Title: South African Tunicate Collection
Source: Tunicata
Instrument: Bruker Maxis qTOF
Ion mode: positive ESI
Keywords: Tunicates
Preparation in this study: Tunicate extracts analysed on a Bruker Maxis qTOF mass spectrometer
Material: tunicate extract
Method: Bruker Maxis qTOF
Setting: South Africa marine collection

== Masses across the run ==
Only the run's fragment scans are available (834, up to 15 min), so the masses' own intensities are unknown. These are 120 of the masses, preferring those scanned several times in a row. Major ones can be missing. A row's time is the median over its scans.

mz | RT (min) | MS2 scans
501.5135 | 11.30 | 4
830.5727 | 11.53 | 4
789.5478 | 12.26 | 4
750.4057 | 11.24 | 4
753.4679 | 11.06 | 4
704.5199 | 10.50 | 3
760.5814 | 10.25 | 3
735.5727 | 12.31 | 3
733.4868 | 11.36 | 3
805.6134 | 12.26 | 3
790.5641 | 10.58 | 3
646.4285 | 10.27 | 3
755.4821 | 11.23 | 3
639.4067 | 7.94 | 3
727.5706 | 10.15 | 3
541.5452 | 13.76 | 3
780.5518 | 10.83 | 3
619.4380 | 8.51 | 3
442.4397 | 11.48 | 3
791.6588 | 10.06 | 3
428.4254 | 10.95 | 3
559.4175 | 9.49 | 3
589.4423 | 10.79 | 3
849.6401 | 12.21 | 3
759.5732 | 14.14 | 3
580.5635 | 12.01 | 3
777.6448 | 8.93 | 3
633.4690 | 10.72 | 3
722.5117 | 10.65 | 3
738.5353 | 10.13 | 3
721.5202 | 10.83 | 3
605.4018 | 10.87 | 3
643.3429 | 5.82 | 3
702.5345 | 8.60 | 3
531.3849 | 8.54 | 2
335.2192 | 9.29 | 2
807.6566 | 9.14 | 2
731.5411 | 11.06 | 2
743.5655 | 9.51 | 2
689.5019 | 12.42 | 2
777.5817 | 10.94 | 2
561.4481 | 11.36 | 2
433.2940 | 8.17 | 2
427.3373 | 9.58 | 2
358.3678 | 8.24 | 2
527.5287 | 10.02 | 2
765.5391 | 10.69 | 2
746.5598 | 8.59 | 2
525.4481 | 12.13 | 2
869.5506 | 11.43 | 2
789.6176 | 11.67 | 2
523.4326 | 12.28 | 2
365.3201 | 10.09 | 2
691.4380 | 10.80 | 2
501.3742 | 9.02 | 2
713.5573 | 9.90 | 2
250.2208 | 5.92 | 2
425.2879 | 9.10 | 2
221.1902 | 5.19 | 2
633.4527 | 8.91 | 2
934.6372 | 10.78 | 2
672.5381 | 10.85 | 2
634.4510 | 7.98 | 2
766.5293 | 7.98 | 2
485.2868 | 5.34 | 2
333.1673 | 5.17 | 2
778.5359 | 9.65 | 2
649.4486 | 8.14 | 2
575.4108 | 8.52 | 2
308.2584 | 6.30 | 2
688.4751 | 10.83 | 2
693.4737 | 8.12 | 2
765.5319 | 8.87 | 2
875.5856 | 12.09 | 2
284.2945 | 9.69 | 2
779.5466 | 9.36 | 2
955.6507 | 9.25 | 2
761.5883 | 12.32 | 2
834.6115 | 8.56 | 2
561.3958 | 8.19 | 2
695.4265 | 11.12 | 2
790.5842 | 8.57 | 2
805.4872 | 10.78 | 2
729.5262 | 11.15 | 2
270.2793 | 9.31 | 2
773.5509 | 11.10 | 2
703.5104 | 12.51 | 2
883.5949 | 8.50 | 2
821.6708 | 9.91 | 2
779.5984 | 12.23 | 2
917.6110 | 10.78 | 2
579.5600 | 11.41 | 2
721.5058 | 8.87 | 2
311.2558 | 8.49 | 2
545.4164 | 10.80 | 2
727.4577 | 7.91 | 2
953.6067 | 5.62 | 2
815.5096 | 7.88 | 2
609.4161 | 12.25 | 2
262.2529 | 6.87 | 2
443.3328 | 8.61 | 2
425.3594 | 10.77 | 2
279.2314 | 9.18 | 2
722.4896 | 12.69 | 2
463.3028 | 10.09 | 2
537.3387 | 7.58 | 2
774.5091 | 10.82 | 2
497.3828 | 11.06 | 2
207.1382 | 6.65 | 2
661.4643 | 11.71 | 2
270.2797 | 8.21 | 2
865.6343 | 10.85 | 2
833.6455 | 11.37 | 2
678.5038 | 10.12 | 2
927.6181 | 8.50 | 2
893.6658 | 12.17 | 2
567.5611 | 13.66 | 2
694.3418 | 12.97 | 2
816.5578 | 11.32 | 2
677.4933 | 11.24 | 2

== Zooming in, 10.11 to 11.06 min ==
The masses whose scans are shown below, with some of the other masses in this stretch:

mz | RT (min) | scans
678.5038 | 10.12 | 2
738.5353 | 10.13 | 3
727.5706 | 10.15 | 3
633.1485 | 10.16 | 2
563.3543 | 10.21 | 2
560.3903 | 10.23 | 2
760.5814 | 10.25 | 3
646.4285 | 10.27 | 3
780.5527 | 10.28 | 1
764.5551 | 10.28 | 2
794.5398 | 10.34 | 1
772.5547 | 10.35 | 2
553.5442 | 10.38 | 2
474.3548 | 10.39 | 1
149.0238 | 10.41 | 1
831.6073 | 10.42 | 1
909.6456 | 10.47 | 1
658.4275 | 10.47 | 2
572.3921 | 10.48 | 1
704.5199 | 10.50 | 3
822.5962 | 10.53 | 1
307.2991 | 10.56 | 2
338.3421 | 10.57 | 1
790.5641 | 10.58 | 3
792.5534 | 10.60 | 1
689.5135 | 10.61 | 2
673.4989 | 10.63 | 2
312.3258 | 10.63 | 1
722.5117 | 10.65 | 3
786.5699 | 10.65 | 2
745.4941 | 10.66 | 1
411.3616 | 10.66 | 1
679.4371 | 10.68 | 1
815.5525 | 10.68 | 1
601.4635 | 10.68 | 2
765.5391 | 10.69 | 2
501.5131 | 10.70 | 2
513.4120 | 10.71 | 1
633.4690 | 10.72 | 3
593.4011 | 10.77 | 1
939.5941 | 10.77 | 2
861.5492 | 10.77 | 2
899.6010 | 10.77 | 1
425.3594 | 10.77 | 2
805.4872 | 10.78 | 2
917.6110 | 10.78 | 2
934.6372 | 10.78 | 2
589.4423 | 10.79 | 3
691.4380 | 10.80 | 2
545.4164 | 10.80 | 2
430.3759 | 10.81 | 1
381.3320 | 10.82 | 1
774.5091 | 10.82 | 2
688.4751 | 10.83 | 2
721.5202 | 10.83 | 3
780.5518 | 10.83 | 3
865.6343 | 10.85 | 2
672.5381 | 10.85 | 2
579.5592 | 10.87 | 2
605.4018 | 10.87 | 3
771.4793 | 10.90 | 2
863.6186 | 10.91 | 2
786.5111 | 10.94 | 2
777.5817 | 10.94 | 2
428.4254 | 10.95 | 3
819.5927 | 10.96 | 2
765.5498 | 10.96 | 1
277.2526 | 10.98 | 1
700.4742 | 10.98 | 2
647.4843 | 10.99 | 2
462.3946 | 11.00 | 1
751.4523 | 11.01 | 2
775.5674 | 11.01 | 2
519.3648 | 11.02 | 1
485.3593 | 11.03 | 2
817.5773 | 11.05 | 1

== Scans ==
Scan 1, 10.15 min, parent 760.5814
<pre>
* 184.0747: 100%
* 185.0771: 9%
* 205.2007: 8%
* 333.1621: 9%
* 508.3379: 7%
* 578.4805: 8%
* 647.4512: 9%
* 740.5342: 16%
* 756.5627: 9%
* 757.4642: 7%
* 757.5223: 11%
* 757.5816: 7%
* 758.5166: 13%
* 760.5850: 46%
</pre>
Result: phosphatidylcholine; PC 34:1; C42H82NO8P; [M+H]+.
Assigned peaks: 760.5850 precursor | 578.4805 C35H64NO5+ | 508.3379 C25H51NO7P+

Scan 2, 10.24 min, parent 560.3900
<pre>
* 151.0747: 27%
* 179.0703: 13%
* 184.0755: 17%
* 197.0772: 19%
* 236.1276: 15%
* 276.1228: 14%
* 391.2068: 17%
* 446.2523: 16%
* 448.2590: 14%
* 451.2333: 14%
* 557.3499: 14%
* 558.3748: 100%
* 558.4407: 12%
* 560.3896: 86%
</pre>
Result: Best ion formula, uncertain: C31H55NNaO6+. This scan alone may not settle the call.

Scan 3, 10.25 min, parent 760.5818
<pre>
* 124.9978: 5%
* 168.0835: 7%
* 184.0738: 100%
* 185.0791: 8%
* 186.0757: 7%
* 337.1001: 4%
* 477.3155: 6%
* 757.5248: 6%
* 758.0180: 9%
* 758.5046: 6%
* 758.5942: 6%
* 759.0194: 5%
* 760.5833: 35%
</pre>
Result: Probably PC 34:1, C42H82NO8P, as [M+H]+. Confidence 0.75.

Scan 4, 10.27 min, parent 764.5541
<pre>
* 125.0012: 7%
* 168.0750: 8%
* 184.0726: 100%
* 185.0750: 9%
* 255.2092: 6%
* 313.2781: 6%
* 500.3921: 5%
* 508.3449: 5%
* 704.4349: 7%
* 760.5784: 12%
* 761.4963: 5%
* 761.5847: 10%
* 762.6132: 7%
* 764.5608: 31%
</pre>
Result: [M+H]+ of PC O-36:6, C44H78NO7P (rule-based lipid annotation).
Assigned peaks: 764.5608 precursor | 508.3449 C25H51NO7P+ | 255.2092 C19H27+ | 125.0012 C2H6O4P+

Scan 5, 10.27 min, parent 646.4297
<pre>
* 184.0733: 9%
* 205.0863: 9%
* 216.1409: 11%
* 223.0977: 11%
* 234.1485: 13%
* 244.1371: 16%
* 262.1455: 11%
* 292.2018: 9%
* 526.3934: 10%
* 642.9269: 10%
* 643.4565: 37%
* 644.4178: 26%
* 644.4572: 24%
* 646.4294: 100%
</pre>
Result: Best ion formula, uncertain: C35H61NNaO8+. This scan alone may not settle the call.

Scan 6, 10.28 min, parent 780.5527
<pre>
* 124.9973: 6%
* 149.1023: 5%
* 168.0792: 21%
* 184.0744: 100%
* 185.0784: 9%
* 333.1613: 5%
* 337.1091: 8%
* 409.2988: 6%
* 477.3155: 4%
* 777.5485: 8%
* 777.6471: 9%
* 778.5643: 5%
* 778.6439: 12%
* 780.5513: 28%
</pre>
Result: Probably PC 36:5, C44H78NO8P, as [M+H]+. Confidence 0.82.
Assigned peaks: 780.5513 precursor | 477.3155 C28H46O4P+ | 337.1091 C20H17O5+ | 333.1613 C19H26O3P+ | 168.0792 C5H15NO3P+

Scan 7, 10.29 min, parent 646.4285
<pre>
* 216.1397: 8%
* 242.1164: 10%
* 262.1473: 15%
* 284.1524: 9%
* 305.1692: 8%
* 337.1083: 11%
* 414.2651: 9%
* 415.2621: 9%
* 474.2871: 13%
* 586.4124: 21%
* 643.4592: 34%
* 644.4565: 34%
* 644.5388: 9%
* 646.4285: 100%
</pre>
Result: Best ion formula, uncertain: C35H61NNaO8+. This scan alone may not settle the call.

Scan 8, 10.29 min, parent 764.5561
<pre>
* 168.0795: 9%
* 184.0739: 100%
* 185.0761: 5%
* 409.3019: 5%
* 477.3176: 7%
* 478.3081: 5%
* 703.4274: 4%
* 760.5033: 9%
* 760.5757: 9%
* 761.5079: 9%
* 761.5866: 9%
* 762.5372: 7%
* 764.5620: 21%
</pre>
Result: ether phosphatidylcholine; PC O-36:6; C44H78NO7P; [M+H]+.
Assigned peaks: 764.5620 precursor | 478.3081 C27H45NO4P+ | 477.3176 C28H46O4P+ | 168.0795 C5H15NO3P+

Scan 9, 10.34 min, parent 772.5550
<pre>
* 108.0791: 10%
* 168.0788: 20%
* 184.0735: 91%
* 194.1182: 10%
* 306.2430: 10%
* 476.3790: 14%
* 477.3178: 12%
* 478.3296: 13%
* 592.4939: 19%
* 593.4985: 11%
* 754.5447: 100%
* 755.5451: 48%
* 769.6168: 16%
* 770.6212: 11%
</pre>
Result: Neutral losses: H2O to 754.5447, C6H12O6 to 592.4939. No formula scored well. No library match.

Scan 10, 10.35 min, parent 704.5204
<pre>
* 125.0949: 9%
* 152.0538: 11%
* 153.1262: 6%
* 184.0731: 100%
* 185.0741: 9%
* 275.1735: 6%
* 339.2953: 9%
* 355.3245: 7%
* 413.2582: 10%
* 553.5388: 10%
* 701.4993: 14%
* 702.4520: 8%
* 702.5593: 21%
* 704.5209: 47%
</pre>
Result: Level 3: PC 30:1 | C38H74NO8P | [M+H]+.

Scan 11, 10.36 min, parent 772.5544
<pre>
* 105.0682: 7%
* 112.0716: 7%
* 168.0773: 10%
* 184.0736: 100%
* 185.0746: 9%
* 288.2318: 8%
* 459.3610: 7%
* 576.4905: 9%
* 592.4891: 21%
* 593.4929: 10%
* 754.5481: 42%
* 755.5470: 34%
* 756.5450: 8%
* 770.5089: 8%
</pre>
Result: Neutral losses: H2O to 754.5481, C6H12O6 to 592.4891. No formula scored well. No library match.

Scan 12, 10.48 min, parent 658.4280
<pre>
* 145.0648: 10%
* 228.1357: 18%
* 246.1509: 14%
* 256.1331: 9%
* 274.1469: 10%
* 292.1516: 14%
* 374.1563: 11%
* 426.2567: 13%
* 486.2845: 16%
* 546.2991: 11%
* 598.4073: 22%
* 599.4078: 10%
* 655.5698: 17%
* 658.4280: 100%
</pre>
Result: Neutral losses: C2H4O2 to 598.4073. No formula scored well. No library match.

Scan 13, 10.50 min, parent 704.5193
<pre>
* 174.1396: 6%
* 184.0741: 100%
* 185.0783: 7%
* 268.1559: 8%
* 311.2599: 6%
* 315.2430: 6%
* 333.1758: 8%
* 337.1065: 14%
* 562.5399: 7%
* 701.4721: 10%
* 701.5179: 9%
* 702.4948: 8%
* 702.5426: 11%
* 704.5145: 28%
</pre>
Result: Level 3: PC 30:1 | C38H74NO8P | [M+H]+.
Assigned peaks: 311.2599 C19H35O3+ | 268.1559 C14H22NO4+

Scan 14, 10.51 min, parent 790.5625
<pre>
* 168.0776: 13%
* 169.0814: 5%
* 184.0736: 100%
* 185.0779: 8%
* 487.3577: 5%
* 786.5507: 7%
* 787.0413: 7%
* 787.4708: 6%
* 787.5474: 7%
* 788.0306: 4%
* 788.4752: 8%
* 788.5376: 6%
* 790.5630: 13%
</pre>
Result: C42H81NO10P+; most likely C42H80NO10P as [M+H]+. No structure assigned. Confidence 0.75.
Assigned peaks: 790.5630 precursor | 487.3577 C27H52O5P+ | 168.0776 C5H15NO3P+

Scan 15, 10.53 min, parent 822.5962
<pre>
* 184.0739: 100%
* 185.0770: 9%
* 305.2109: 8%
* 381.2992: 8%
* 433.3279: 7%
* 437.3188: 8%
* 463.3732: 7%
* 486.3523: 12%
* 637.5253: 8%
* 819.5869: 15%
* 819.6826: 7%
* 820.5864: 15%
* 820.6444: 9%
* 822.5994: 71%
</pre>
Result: The ion is C47H85NO8P+. Confidence 0.90.
Assigned peaks: 822.5994 precursor | 637.5253 C42H69O4+ | 381.2992 C23H41O4+ | 305.2109 C19H29O3+

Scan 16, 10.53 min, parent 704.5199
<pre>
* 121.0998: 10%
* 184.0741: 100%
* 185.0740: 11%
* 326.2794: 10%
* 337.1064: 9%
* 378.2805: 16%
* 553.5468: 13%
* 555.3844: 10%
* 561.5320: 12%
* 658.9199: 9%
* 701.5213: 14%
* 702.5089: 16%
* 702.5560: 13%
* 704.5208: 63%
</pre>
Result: Level 3: PC 30:1 | C38H74NO8P | [M+H]+. Only the total of carbons and double bonds is known.

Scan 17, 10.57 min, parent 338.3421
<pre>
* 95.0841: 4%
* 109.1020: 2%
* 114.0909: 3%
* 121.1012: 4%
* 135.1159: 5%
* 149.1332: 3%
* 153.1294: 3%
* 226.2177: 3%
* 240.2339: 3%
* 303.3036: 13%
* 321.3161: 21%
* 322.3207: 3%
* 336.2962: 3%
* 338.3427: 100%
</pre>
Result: Lipid FA 22:1 amide (C22H43NO, [M+H]+); chains and positions are not fixed. Confidence 0.95.
Assigned peaks: 338.3427 precursor | 321.3161 C22H41O+ (NH3 lost) | 303.3036 C22H39+ (H2O + NH3 lost) | 240.2339 C15H30NO+ (C7H14 lost) | 226.2177 C14H28NO+ | 149.1332 C11H17+ | 135.1159 C10H15+ | 121.1012 C9H13+ | 114.0909 C6H12NO+ | 109.1020 C8H13+

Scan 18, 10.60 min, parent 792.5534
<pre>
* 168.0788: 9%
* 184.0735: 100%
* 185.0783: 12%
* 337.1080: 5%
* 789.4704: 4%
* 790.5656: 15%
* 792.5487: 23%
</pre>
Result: Best ion formula, uncertain: C45H79NO8P+. Confidence 0.90.
Assigned peaks: 792.5487 precursor | 168.0788 C5H15NO3P+

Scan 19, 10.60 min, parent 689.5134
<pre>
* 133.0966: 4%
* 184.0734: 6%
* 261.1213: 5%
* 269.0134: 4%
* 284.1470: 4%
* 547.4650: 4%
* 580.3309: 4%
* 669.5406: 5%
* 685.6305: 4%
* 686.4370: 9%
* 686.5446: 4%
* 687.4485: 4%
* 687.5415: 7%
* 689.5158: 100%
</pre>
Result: By mass alone: 133.0966 C5H13N2O2+. No formula scored well. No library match.

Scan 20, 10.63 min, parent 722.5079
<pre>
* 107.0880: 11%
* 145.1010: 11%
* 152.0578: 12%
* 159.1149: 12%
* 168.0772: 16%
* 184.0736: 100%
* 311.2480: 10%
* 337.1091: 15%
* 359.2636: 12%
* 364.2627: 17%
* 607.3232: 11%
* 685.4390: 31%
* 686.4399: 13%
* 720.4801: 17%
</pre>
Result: Best ion formula, uncertain: C41H73NO7P+. This scan alone may not settle the call. Confidence 0.90.
Assigned peaks: 145.1010 C11H13+

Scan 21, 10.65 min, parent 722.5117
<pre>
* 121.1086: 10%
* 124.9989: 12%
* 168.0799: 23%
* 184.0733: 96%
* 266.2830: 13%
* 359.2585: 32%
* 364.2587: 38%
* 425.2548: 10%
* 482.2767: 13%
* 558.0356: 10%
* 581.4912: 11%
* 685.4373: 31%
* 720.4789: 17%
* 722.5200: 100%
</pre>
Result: The ion is C41H73NO7P+. Confidence 0.91.
Assigned peaks: 722.5200 precursor | 359.2585 C23H35O3+ | 266.2830 C18H36N+ | 124.9989 C2H6O4P+

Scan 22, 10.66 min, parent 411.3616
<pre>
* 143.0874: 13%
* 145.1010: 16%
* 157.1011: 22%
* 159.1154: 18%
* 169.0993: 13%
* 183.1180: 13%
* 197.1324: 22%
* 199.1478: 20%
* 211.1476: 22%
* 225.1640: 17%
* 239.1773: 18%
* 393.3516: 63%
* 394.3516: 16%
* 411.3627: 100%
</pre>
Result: The ion is C29H47O+. Confidence 0.99.
Assigned peaks: 411.3627 precursor | 393.3516 C29H45+ (H2O lost) | 225.1640 C17H21+ | 211.1476 C16H19+ | 199.1478 C15H19+ | 197.1324 C15H17+ | 183.1180 C14H15+ | 157.1011 C12H13+ | 145.1010 C11H13+

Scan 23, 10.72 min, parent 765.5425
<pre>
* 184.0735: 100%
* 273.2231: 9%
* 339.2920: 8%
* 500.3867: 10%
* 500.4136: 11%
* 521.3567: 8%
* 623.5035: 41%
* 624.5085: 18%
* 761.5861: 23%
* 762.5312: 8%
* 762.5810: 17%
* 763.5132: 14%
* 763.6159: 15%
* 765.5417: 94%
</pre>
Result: No formula scored well. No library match.

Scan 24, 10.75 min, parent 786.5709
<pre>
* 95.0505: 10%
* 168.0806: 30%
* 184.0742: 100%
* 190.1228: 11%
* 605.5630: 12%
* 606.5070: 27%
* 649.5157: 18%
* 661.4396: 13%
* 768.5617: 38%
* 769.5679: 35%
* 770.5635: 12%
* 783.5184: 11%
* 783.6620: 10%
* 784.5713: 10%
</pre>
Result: Neutral losses: H2O to 768.5617, C6H12O6 to 606.5070. By mass alone: 95.0505 C6H7O+. No formula scored well. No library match.

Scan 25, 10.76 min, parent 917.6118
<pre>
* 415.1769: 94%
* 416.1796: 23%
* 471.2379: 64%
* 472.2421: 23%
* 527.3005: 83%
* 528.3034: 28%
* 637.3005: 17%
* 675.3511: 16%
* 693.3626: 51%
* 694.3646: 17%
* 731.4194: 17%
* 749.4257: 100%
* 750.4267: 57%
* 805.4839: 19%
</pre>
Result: Tentatively CC(C)(C)c1cc(CCC(=O)OCC(CO)(COC(=O)CCc2cc(C(C)(C)C)c(O)c(C(C)(C)C)c2)COC(=O)CCc2cc(C(C)(C)C)c(O)c(C(C)(C)C)c2)cc(C(C)(C)C)c1O (C56H84O10, [M+H]+). Confidence 0.66.
Chance of each structure for C56H84O10 [M+H]+: CC(C)(C)c1cc(CCC(=O)OCC(CO)(COC(=O)CCc2cc(C(C)(C)C)c(O)c(C(C)(C)C)c2)COC(=O)CCc2cc(C(C)(C)C)c(O)c(C(C)(C)C)c2)cc(C(C)(C)C)c1O (0.66) | other (0.34)
Assigned peaks: 805.4839 C48H69O10+ | 749.4257 C44H61O10+ | 731.4194 C44H59O9+ | 693.3626 C40H53O10+ | 675.3511 C40H51O9+ | 637.3005 C36H45O10+ | 527.3005 C31H43O7+ | 471.2379 C27H35O7+ | 415.1769 C23H27O7+

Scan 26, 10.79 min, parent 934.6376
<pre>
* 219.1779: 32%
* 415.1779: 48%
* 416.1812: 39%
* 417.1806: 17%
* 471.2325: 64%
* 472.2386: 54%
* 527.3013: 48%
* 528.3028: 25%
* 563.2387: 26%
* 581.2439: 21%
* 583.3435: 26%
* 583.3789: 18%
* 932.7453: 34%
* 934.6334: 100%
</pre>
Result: Comes out with scan 25, and the two masses fit one molecule, C56H84O10, as [M+H]+ there and [M+NH4]+ here. That would make the ion C56H88NO10+.
Assigned peaks: 934.6334 precursor | 583.3789 C39H51O4+ | 581.2439 C32H37O10+ | 527.3013 C31H43O7+ | 471.2325 C34H31O2+ | 415.1779 C23H27O7+

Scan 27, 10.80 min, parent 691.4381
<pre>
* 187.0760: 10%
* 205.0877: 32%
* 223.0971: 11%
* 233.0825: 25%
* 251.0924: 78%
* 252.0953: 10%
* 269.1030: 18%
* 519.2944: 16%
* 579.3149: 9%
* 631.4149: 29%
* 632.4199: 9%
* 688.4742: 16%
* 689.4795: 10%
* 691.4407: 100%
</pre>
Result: C37H64NaO10+; most likely C37H64O10 as [M+Na]+. No structure assigned. This scan alone may not settle the call. Confidence 0.71.
Assigned peaks: 691.4407 precursor | 631.4149 C35H60NaO8+ (C2H4O2 lost) | 579.3149 C29H48NaO10+ | 519.2944 C27H44NaO8+ | 269.1030 C13H17O6+ | 251.0924 C13H15O5+ | 233.0825 C13H13O4+ | 223.0971 C12H15O4+ | 205.0877 C12H13O3+ | 187.0760 C12H11O2+

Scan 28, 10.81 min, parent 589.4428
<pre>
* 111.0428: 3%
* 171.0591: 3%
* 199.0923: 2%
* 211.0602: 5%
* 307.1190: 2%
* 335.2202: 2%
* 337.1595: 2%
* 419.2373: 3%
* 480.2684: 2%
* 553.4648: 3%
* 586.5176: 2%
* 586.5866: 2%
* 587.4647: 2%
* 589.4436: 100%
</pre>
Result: Neutral losses: HCl to 553.4648. No formula scored well. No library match.

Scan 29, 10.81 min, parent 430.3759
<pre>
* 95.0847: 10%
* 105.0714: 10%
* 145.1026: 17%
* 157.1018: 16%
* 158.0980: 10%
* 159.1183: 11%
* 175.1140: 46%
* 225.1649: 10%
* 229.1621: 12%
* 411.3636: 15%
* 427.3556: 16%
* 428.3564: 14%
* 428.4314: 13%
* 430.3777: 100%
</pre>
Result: By mass alone: 159.1183 C12H15+, 158.0980 C11H12N+, 157.1018 C12H13+, 145.1026 C11H13+. No formula scored well. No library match.

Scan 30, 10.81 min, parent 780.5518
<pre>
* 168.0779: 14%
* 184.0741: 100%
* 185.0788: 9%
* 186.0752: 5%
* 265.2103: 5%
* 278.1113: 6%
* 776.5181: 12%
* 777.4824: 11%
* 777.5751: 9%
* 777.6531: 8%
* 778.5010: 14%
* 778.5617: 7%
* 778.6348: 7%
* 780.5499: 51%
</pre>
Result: Fragments are those of a phosphatidylcholine. Mass fits PC 36:5, C44H78NO8P, as [M+H]+.
Assigned peaks: 780.5499 precursor | 186.0752 C8H12NO4+ | 168.0779 C5H15NO3P+

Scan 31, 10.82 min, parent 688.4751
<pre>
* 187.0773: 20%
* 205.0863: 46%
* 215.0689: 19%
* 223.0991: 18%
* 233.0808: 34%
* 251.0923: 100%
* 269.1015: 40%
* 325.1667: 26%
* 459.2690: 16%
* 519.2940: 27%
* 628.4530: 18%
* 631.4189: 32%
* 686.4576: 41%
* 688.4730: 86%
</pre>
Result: Neutral losses: C2H4O2 to 628.4530. Candidate ion formulas, none certain: C33H71NO11P+ 0.11. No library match.

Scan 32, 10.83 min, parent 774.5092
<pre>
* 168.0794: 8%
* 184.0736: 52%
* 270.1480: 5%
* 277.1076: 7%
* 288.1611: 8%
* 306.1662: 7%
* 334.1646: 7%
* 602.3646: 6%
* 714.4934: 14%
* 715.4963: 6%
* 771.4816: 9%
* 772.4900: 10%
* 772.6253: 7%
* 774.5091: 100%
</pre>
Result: Lipid: PC 36:8 (C44H72NO8P, [M+H]+).
Assigned peaks: 774.5091 precursor | 602.3646 C34H53NO6P+ | 288.1611 C17H22NO3+ | 277.1076 C15H17O5+ | 168.0794 C5H15NO3P+

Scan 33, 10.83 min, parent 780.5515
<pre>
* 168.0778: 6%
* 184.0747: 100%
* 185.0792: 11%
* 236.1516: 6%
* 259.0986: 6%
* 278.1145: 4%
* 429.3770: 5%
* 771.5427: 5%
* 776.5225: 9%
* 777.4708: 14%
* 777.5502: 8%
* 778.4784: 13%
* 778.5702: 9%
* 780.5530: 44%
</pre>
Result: phosphatidylcholine; PC 36:5; C44H78NO8P; [M+H]+.
Assigned peaks: 780.5530 precursor | 429.3770 C29H49O2+ | 278.1145 C11H21NO5P+ | 259.0986 C15H15O4+ | 236.1516 C10H22NO5+ | 168.0778 C5H15NO3P+

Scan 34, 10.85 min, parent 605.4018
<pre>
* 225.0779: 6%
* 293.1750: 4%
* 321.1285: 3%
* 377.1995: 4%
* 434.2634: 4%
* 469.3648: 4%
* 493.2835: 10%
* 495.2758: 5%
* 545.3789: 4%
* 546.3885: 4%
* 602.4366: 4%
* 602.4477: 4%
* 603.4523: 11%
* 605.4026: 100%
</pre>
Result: Best ion formula, uncertain: C33H58NaO8+. This scan alone may not settle the call.

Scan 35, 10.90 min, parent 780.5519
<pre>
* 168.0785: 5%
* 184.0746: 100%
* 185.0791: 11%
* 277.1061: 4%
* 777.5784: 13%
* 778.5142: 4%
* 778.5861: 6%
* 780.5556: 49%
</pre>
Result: PC 36:5, C44H78NO8P, [M+H]+; phosphatidylcholine by its class-specific fragments.
Assigned peaks: 780.5556 precursor | 168.0785 C5H15NO3P+

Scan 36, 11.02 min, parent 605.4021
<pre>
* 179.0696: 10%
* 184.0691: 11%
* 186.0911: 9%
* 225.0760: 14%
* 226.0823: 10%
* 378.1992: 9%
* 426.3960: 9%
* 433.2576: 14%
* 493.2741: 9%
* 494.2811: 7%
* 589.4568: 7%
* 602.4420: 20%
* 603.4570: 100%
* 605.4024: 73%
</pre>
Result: Best ion formula, uncertain: C33H58NaO8+. This scan alone may not settle the call.

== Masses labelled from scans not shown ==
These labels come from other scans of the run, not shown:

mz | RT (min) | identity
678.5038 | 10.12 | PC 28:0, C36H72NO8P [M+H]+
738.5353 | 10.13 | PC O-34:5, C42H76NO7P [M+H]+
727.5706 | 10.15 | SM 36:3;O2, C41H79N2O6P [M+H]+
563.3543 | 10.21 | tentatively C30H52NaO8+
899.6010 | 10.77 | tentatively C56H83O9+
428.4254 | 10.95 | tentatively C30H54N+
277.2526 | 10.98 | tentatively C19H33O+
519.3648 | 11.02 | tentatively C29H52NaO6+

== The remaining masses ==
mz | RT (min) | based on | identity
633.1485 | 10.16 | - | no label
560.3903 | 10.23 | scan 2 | tentatively C31H55NNaO6+
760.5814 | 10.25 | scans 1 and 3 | PC 34:1, C42H82NO8P [M+H]+
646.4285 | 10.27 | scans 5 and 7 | tentatively C35H61NNaO8+
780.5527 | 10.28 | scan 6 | likely PC 36:5, C44H78NO8P [M+H]+
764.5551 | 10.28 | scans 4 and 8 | PC O-36:6, C44H78NO7P [M+H]+
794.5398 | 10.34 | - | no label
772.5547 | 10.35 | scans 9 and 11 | no label
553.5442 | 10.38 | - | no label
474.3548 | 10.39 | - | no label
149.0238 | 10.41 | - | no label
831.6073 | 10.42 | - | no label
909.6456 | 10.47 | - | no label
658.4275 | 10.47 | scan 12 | no label
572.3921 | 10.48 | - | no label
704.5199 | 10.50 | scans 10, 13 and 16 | PC 30:1, C38H74NO8P [M+H]+
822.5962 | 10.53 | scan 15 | C47H85NO8P+
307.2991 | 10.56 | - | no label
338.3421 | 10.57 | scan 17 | FA 22:1 amide, C22H43NO [M+H]+, usually a lab contaminant
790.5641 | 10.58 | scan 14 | probably C42H80NO10P [M+H]+
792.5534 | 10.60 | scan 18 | tentatively C45H79NO8P+
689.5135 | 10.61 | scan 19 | no label
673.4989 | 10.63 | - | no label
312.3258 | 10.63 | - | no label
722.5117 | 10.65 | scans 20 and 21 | tentatively C41H73NO7P+
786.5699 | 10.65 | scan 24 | no label
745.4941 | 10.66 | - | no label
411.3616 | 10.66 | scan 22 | C29H47O+
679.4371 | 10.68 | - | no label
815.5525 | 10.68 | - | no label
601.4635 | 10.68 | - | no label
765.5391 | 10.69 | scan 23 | no label
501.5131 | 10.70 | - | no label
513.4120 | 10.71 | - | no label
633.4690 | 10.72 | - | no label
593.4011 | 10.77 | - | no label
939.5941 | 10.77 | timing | probably [M+Na]+ of the molecule that gives 917.6110 (C56H84O10), usually a lab contaminant
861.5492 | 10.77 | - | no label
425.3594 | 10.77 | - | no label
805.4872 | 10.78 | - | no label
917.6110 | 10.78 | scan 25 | tentatively CC(C)(C)c1cc(CCC(=O)OCC(CO)(COC(=O)CCc2cc(C(C)(C)C)c(O)c(C(C)(C)C)c2)COC(=O)CCc2cc(C(C)(C)C)c(O)c(C(C)(C)C)c2)cc(C(C)(C)C)c1O, C56H84O10 [M+H]+, usually a lab contaminant
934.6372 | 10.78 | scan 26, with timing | probably [M+NH4]+ of the molecule that gives 917.6110 (C56H84O10), usually a lab contaminant
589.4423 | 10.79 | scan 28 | no label
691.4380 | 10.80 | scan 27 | probably C37H64O10 [M+Na]+
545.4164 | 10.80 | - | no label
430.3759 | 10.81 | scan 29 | no label
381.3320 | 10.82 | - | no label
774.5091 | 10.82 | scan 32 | PC 36:8, C44H72NO8P [M+H]+
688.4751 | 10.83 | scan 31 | no label
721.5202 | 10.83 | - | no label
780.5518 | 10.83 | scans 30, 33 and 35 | PC 36:5, C44H78NO8P [M+H]+
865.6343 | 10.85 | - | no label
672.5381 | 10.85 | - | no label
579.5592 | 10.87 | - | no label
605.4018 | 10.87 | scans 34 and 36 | tentatively C33H58NaO8+
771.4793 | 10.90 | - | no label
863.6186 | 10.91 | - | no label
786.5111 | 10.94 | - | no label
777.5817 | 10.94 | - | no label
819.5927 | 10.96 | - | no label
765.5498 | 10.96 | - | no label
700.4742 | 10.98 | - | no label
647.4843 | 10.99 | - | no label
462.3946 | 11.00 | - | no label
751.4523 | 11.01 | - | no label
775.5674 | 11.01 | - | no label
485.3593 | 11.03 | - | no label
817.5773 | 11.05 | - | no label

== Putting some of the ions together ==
- At 10.78 min, 3 masses probably come from one molecule, tentatively CC(C)(C)c1cc(CCC(=O)OCC(CO)(COC(=O)CCc2cc(C(C)(C)C)c(O)c(C(C)(C)C)c2)COC(=O)CCc2cc(C(C)(C)C)c(O)c(C(C)(C)C)c2)cc(C(C)(C)C)c1O (C56H84O10), usually a lab contaminant: 917.6110 [M+H]+, 939.5941 [M+Na]+ and 934.6372 [M+NH4]+.